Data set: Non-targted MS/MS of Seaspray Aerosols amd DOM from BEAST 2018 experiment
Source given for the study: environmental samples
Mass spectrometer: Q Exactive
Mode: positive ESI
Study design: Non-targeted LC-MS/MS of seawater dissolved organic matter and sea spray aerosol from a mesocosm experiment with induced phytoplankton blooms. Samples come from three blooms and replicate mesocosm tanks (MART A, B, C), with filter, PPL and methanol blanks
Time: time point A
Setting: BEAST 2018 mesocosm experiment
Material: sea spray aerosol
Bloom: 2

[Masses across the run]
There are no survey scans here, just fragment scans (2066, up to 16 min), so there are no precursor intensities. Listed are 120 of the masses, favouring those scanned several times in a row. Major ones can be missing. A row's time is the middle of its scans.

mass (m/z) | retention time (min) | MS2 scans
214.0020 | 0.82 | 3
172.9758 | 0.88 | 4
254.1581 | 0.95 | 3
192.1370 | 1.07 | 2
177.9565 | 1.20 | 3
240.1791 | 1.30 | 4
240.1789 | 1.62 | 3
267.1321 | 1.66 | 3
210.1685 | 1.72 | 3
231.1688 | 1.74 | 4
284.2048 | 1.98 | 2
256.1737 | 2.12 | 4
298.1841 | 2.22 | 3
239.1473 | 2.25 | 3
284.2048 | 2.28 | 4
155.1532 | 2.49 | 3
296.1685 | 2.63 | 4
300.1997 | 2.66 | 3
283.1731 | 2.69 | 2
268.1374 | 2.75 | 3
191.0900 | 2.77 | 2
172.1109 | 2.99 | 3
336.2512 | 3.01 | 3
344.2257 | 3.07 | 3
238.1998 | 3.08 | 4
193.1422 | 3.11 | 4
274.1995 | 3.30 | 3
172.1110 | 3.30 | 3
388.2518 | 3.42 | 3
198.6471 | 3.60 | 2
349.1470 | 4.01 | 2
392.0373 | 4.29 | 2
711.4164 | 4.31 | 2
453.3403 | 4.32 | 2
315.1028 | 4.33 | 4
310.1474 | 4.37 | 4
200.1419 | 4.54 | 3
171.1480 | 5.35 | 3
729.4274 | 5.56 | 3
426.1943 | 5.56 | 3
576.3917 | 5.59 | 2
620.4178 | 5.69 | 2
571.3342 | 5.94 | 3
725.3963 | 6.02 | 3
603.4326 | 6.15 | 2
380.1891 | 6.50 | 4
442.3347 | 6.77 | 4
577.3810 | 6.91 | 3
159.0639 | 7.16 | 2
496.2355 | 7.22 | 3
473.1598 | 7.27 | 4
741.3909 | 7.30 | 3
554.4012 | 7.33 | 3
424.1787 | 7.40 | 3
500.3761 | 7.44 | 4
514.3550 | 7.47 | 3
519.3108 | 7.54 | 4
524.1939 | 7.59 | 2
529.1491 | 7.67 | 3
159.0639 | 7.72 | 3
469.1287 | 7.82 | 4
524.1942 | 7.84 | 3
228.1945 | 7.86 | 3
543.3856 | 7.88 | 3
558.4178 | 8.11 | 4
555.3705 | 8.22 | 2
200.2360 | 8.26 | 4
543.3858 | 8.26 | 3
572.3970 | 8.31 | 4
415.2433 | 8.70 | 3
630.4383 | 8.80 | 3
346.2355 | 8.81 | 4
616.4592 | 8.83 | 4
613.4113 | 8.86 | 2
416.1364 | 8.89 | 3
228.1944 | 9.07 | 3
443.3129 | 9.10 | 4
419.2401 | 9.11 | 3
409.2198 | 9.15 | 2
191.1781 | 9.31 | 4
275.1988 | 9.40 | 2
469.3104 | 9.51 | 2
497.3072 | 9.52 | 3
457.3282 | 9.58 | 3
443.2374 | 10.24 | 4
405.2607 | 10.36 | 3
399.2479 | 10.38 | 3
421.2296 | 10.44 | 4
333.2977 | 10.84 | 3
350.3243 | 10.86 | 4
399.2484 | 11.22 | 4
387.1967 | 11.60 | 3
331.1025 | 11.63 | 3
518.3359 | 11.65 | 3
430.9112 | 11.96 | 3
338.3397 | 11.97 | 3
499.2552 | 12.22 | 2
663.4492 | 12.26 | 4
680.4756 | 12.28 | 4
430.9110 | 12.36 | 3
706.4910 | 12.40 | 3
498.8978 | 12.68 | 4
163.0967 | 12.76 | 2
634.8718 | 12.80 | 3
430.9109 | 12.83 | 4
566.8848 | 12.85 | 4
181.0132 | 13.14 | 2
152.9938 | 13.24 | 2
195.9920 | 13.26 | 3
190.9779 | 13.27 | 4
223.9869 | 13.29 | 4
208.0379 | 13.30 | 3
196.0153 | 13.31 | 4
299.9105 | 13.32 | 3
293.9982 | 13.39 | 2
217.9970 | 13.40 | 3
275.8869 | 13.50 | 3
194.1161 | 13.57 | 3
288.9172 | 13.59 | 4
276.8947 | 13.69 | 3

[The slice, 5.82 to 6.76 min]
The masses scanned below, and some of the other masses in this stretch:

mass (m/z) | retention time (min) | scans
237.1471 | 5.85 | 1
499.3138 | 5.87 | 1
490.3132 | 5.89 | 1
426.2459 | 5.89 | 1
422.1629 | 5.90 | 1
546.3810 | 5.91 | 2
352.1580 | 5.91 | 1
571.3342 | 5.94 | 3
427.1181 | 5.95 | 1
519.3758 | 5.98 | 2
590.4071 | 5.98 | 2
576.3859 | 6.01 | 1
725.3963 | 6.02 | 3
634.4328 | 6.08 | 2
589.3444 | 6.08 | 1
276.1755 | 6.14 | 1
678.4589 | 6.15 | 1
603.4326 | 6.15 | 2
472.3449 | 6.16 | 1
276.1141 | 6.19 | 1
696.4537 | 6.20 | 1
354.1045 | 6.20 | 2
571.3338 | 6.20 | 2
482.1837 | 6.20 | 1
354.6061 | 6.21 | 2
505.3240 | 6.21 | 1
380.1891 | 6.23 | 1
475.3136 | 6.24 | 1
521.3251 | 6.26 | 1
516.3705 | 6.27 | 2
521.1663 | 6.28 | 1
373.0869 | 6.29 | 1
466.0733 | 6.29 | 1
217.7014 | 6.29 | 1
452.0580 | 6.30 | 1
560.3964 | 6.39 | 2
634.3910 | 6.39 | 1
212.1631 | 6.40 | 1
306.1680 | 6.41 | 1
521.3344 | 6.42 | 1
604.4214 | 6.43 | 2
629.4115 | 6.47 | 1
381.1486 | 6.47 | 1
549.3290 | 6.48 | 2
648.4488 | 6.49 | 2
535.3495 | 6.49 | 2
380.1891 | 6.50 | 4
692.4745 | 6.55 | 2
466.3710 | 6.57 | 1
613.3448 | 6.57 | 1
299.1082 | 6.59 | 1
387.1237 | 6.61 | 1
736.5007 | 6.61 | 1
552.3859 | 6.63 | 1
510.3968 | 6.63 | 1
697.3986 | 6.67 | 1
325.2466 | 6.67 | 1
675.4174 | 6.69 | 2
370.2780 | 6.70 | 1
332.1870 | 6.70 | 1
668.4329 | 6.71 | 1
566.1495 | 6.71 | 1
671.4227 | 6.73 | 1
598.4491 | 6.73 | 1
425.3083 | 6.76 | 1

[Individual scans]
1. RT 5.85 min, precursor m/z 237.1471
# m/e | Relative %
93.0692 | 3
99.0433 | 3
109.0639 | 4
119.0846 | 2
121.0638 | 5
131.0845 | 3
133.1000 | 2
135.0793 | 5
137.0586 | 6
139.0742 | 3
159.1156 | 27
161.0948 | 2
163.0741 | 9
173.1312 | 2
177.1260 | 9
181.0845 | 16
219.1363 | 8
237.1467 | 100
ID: Fragment formulas: 181.0845 C10H13O3+, 159.1156 C12H15+. The ion is C14H21O3+. (p = 1.00)

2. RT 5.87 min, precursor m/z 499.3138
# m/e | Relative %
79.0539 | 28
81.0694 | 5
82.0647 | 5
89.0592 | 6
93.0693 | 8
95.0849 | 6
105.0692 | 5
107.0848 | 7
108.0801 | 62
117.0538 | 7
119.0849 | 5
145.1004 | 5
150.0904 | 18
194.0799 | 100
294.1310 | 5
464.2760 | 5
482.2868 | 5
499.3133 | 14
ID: Peaks explained: 194.0799 C10H12NO3+, 108.0801 C7H10N+. Ion formula probably C29H43N2O5+. (p = 0.82)

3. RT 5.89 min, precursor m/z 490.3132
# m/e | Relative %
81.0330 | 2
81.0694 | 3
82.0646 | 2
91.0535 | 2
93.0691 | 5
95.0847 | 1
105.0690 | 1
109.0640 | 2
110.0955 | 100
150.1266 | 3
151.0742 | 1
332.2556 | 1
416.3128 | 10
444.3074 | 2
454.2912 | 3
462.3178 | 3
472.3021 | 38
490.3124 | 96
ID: Fragments: 472.3021 C28H42NO5+, 416.3128 C26H42NO3+, 110.0955 C7H12N+, 93.0691 C7H9+. The ion is C28H44NO6+. (p = 1.00)

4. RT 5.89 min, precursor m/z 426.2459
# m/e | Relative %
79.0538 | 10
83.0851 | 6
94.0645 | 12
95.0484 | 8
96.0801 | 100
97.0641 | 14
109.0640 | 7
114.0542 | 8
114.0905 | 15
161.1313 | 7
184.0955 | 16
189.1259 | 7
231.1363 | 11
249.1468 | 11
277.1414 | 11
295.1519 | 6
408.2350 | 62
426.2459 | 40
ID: Fragments: 408.2350 C22H34NO6+, 184.0955 C9H14NO3+, 114.0905 C6H12NO+, 97.0641 C6H9O+, 96.0801 C6H10N+, 94.0645 C6H8N+. The ion is C22H36NO7+. (p = 0.93)

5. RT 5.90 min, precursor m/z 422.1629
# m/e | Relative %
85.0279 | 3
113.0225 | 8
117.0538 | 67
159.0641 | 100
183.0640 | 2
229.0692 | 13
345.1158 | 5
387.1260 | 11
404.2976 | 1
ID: Fragment formulas: 387.1260 C17H23O10+, 345.1158 C15H21O9+, 229.0692 C10H13O6+, 159.0641 C7H11O4+, 117.0538 C5H9O3+, 113.0225 C5H5O3+. C17H28NO11+; most likely C17H24O11 as [M+NH4]+. No structure assigned. (p = 0.93) Likely class: Glycerolipids.

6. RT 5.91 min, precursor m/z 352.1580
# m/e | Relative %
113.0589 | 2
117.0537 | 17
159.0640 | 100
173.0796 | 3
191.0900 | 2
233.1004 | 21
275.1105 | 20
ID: Assigned ions: 275.1105 C12H19O7+, 233.1004 C10H17O6+, 159.0640 C7H11O4+, 117.0537 C5H9O3+. The ion is C14H26NO9+. (p = 1.00)

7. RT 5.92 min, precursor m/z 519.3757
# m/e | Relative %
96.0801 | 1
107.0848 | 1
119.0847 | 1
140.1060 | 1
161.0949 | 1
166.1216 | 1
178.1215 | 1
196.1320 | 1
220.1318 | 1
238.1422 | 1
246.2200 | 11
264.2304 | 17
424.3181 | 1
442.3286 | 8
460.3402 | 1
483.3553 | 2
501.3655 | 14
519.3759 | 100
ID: Fragments: 501.3655 C30H49N2O4+, 264.2304 C17H30NO+. The ion is C30H51N2O5+. (p = 1.00)

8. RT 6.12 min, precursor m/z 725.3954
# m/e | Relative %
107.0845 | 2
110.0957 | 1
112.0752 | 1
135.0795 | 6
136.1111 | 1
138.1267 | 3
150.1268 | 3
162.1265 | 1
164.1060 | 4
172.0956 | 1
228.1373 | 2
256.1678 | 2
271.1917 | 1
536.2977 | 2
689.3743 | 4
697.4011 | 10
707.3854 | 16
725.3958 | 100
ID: Formula candidates: C40H57N2O10+, score 0.73. The first would be C40H56N2O10 as [M+H]+. Under C40H57N2O10+: assigned product ions: 707.3854 C40H55N2O9+, 697.4011 C39H57N2O9+, 135.0795 C9H11O+. Losses from the precursor: H2O to 707.3854, CO to 697.4011, 2 H2O to 689.3743.

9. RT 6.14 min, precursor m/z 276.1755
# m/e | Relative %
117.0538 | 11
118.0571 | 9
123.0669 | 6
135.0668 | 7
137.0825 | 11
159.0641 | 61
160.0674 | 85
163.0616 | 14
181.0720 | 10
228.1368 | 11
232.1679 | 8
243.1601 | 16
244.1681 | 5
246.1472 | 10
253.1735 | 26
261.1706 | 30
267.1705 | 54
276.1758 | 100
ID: Not annotated.

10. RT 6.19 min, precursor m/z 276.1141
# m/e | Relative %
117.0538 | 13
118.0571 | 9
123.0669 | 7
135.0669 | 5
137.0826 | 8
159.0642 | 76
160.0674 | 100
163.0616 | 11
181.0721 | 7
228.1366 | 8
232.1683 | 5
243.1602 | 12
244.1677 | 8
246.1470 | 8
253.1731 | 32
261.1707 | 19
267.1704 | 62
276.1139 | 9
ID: By mass alone: 117.0538 C5H9O3+.

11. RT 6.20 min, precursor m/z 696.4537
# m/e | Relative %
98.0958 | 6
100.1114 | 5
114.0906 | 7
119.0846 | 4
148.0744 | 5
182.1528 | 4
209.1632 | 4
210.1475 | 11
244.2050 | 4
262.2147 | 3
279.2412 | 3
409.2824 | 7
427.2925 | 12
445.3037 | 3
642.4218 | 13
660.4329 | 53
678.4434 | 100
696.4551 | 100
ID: Assigned product ions: 678.4434 C40H60N3O6+, 660.4329 C40H58N3O5+, 642.4218 C40H56N3O4+. C40H62N3O7+; most likely C40H61N3O7 as [M+H]+. No structure assigned. (p = 0.78)

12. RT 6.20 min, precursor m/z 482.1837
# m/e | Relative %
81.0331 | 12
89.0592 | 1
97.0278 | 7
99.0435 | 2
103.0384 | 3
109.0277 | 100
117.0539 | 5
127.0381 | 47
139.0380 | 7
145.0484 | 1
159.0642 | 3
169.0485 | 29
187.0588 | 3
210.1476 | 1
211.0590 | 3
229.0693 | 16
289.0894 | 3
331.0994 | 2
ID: Fragment formulas: 169.0485 C8H9O4+, 127.0381 C6H7O3+, 109.0277 C6H5O2+. Tentatively CC(=O)OCC(CO)OC1OC(COC(C)=O)C(OC(C)=O)C(OC(C)=O)C1OC(C)=O or a related isomer (C19H28O13, [M+NH4]+). (p = 0.52)

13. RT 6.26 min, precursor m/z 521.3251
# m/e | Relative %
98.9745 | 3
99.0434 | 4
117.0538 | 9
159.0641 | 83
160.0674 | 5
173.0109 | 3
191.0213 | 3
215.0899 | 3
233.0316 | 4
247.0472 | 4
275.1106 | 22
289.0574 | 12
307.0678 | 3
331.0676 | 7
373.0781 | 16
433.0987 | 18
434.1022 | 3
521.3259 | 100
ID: C24H50NaO10+; most likely C24H50O10 as [M+Na]+. No structure assigned. This ion alone may not settle the call. (p = 0.80)

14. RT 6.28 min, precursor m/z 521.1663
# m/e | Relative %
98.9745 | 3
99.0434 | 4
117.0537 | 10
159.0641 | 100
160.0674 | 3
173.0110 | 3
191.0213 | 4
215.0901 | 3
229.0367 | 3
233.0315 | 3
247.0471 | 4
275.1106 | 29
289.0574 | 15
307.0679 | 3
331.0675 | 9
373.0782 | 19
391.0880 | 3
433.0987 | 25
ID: By mass alone: 159.0641 C7H11O4+, 117.0537 C5H9O3+.

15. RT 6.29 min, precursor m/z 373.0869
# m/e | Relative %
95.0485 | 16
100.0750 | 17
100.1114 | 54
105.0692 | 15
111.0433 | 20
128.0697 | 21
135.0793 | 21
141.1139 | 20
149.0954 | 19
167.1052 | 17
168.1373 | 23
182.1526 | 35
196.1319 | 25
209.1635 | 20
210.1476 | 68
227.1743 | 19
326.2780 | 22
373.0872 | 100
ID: By mass alone: 168.1373 C10H18NO+, 135.0793 C9H11O+, 128.0697 C6H10NO2+, 111.0433 C6H7O2+, 100.1114 C6H14N+.

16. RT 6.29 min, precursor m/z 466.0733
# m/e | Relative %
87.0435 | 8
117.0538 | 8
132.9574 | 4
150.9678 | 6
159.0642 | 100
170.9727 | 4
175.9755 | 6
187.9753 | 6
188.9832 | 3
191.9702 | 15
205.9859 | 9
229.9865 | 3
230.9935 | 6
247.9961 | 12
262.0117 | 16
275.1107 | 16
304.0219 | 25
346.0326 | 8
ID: Losses from the precursor: C6H10O5 to 304.0219. By mass alone: 159.0642 C7H11O4+, 117.0538 C5H9O3+, 87.0435 C4H7O2+.

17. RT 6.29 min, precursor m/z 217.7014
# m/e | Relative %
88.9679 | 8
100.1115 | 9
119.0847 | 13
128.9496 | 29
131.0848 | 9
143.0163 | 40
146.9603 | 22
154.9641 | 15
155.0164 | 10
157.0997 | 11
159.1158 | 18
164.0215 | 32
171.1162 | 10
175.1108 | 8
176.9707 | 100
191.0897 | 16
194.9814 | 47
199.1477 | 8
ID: No annotation.

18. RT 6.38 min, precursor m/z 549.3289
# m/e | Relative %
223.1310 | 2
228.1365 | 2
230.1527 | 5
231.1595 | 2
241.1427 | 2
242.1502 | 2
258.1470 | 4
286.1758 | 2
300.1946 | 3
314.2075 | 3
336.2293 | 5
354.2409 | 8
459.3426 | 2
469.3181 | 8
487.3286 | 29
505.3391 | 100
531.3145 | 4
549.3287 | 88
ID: Peaks explained: 505.3391 C32H45N2O3+, 487.3286 C32H43N2O2+. Ion formula probably C33H45N2O5+. (p = 0.77)

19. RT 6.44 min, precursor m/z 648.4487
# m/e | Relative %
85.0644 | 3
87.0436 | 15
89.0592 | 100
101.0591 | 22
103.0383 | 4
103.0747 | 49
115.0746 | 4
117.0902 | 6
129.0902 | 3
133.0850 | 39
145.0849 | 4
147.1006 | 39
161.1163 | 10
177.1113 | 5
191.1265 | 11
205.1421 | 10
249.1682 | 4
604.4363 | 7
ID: Fragment formulas: 147.1006 C7H15O3+, 133.0850 C6H13O3+, 103.0747 C5H11O2+, 89.0592 C4H9O2+. C30H66NO13+; most likely C30H62O13 as [M+NH4]+. No structure assigned. (p = 0.87) Likely class: Organooxygen compounds.

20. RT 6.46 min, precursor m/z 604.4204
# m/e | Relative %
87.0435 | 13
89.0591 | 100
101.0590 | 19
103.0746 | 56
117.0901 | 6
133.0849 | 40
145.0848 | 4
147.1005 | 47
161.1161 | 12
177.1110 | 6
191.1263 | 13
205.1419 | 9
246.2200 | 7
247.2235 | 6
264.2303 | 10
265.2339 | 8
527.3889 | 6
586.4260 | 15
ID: Fragments: 103.0746 C5H11O2+, 89.0591 C4H9O2+. C28H62NO12+; most likely C28H58O12 as [M+NH4]+. No structure assigned. (p = 0.89) Likely class: Organooxygen compounds.

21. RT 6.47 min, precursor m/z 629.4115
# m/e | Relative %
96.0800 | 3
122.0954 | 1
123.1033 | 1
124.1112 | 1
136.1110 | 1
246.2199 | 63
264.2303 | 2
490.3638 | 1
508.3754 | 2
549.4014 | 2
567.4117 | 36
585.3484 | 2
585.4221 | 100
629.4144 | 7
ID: Assigned product ions: 585.4221 C35H57N2O5+, 246.2199 C17H28N+. Ion formula probably C36H57N2O7+. (p = 0.53)

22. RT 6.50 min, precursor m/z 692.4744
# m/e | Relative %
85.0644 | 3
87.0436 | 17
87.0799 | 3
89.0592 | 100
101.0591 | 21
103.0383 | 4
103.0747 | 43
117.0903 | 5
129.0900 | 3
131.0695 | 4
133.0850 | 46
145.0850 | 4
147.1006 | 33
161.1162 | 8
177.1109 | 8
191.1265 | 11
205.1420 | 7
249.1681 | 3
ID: Assigned ions: 147.1006 C7H15O3+, 133.0850 C6H13O3+, 103.0747 C5H11O2+, 101.0591 C5H9O2+, 89.0592 C4H9O2+, 87.0436 C4H7O2+. C32H70NO14+; most likely C32H66O14 as [M+NH4]+. No structure assigned. (p = 0.81) Likely class: Organooxygen compounds.

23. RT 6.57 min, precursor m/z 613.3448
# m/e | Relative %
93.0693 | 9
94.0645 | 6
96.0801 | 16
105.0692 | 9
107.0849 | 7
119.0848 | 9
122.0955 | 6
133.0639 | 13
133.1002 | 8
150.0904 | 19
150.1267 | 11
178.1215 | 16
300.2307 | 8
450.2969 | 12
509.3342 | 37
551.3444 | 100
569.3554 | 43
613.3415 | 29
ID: Formula candidates: C34H49N2O8+, score 0.32. Losses from the precursor: CO2 to 569.3554. By mass alone: 150.1267 C10H16N+, 150.0904 C9H12NO+, 119.0848 C9H11+, 96.0801 C6H10N+, 93.0693 C7H9+.

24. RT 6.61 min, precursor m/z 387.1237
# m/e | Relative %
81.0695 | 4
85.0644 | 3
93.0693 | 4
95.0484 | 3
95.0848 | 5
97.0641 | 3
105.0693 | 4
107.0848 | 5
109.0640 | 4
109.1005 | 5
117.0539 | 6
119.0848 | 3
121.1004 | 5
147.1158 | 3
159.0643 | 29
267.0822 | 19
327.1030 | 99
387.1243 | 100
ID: C15H24NaO10+; most likely C15H24O10 as [M+Na]+. No structure assigned. This ion alone may not settle the call. (p = 0.86)

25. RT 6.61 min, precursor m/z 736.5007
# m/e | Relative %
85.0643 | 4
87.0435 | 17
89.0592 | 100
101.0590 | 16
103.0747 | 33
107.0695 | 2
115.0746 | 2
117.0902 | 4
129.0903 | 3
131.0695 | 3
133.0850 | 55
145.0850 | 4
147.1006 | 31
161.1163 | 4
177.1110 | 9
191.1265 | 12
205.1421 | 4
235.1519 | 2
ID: By mass alone: 147.1006 C7H15O3+, 133.0850 C6H13O3+, 103.0747 C5H11O2+, 89.0592 C4H9O2+, 87.0435 C4H7O2+.

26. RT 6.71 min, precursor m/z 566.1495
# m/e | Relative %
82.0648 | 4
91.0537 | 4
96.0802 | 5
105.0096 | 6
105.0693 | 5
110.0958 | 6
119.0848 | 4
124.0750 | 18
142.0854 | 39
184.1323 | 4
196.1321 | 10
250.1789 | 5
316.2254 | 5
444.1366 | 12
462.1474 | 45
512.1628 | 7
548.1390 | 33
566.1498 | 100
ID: Losses from the precursor: H2O to 548.1390. By mass alone: 142.0854 C7H12NO2+, 124.0750 C7H10NO+, 110.0958 C7H12N+, 105.0693 C8H9+, 96.0802 C6H10N+.

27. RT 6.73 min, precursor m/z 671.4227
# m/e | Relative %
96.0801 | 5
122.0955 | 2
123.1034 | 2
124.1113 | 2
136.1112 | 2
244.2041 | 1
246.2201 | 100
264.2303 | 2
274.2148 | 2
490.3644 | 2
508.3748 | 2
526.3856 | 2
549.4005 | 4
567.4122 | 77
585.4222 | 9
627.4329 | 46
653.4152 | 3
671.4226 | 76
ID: Formula candidates: C38H59N2O8+, score 0.58. The first would be C38H58N2O8 as [M+H]+. Under C38H59N2O8+: fragments: 567.4122 C35H55N2O4+, 246.2201 C17H28N+. Losses from the precursor: CO2 to 627.4329.

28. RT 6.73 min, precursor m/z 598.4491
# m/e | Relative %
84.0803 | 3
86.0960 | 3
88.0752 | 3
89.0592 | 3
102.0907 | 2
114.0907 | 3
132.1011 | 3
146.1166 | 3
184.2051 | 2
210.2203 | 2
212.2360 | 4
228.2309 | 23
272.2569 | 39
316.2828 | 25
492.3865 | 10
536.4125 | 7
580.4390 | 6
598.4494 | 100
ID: Formula candidates: C30H64NO10+, score 0.69. The first would be C30H63NO10 as [M+H]+. Under C30H64NO10+: assigned product ions: 316.2828 C18H38NO3+, 272.2569 C16H34NO2+, 228.2309 C14H30NO+. Losses from the precursor: H2O to 580.4390.

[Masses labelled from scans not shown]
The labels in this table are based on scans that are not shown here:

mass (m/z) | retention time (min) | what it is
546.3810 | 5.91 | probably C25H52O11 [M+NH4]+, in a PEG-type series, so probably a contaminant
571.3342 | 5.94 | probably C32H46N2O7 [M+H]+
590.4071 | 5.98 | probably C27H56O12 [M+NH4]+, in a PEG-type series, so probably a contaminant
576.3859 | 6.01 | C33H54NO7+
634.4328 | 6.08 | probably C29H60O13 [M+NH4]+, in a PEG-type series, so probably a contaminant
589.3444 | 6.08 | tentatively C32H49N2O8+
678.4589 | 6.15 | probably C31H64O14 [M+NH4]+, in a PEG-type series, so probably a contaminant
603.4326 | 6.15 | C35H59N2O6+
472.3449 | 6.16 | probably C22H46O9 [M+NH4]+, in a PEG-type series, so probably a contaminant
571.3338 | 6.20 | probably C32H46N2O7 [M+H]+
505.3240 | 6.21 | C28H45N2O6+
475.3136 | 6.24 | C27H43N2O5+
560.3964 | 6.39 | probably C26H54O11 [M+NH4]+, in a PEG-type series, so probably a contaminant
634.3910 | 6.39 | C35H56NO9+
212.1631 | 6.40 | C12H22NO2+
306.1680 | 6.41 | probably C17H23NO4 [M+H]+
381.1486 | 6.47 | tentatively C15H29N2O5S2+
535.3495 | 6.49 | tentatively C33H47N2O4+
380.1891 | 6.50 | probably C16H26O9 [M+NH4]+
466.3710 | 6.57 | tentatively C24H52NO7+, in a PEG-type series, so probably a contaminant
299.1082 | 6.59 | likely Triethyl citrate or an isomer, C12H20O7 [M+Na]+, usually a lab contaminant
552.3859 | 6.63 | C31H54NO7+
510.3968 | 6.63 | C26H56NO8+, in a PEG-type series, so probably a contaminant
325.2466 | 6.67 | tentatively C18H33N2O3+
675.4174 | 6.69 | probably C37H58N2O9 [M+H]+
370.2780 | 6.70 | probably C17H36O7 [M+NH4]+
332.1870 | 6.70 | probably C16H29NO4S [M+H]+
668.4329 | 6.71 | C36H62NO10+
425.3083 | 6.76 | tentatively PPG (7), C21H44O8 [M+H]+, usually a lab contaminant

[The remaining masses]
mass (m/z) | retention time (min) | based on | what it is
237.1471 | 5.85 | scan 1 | C14H21O3+
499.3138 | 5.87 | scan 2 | tentatively C29H43N2O5+
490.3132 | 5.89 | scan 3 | C28H44NO6+
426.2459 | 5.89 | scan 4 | C22H36NO7+
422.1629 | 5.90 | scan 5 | probably C17H24O11 [M+NH4]+
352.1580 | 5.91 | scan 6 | C14H26NO9+
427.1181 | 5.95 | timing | probably [M+Na]+ of the molecule that gives 422.1629 (C17H24O11)
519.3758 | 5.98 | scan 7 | C30H51N2O5+
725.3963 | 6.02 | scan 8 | unlabelled
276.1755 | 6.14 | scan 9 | unlabelled
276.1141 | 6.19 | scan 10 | unlabelled
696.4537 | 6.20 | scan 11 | probably C40H61N3O7 [M+H]+
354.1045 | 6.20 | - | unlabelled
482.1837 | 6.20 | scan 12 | tentatively CC(=O)OCC(CO)OC1OC(COC(C)=O)C(OC(C)=O)C(OC(C)=O)C1OC(C)=O or an isomer, C19H28O13 [M+NH4]+
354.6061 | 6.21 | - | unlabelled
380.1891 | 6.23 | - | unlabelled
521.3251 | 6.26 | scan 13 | probably C24H50O10 [M+Na]+
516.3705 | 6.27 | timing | probably [M+NH4]+ of the molecule that gives 521.3251 (C24H50O10)
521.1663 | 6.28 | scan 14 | unlabelled
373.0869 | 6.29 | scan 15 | unlabelled
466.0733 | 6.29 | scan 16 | unlabelled
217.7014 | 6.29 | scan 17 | unlabelled
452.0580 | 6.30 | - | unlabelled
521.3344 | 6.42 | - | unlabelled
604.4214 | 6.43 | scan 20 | probably C28H58O12 [M+NH4]+, in a PEG-type series, so probably a contaminant
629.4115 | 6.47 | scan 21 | tentatively C36H57N2O7+
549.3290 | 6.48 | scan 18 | tentatively C33H45N2O5+
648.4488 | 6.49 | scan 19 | probably C30H62O13 [M+NH4]+, in a PEG-type series, so probably a contaminant
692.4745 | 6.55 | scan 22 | probably C32H66O14 [M+NH4]+, in a PEG-type series, so probably a contaminant
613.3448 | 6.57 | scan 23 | unlabelled
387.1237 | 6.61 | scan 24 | probably C15H24O10 [M+Na]+
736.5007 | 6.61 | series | probably an ethoxylated polymer, in a series 44.026 Da apart in neutral mass
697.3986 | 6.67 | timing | probably [M+Na]+ of the molecule that gives 675.4174 (C37H58N2O9)
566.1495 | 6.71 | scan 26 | unlabelled
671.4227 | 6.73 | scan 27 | unlabelled
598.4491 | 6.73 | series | probably an ethoxylated polymer, in a series 44.026 Da apart in neutral mass

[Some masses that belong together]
- At 5.90 min, 2 masses probably come from one molecule, C17H24O11: 422.1629 [M+NH4]+ and 427.1181 [M+Na]+.
- At 6.26 min, 2 masses probably come from one molecule, C24H50O10: 521.3251 [M+Na]+ and 516.3705 [M+NH4]+.
- At 6.69 min, 2 masses probably come from one molecule, C37H58N2O9: 675.4174 [M+H]+ and 697.3986 [M+Na]+.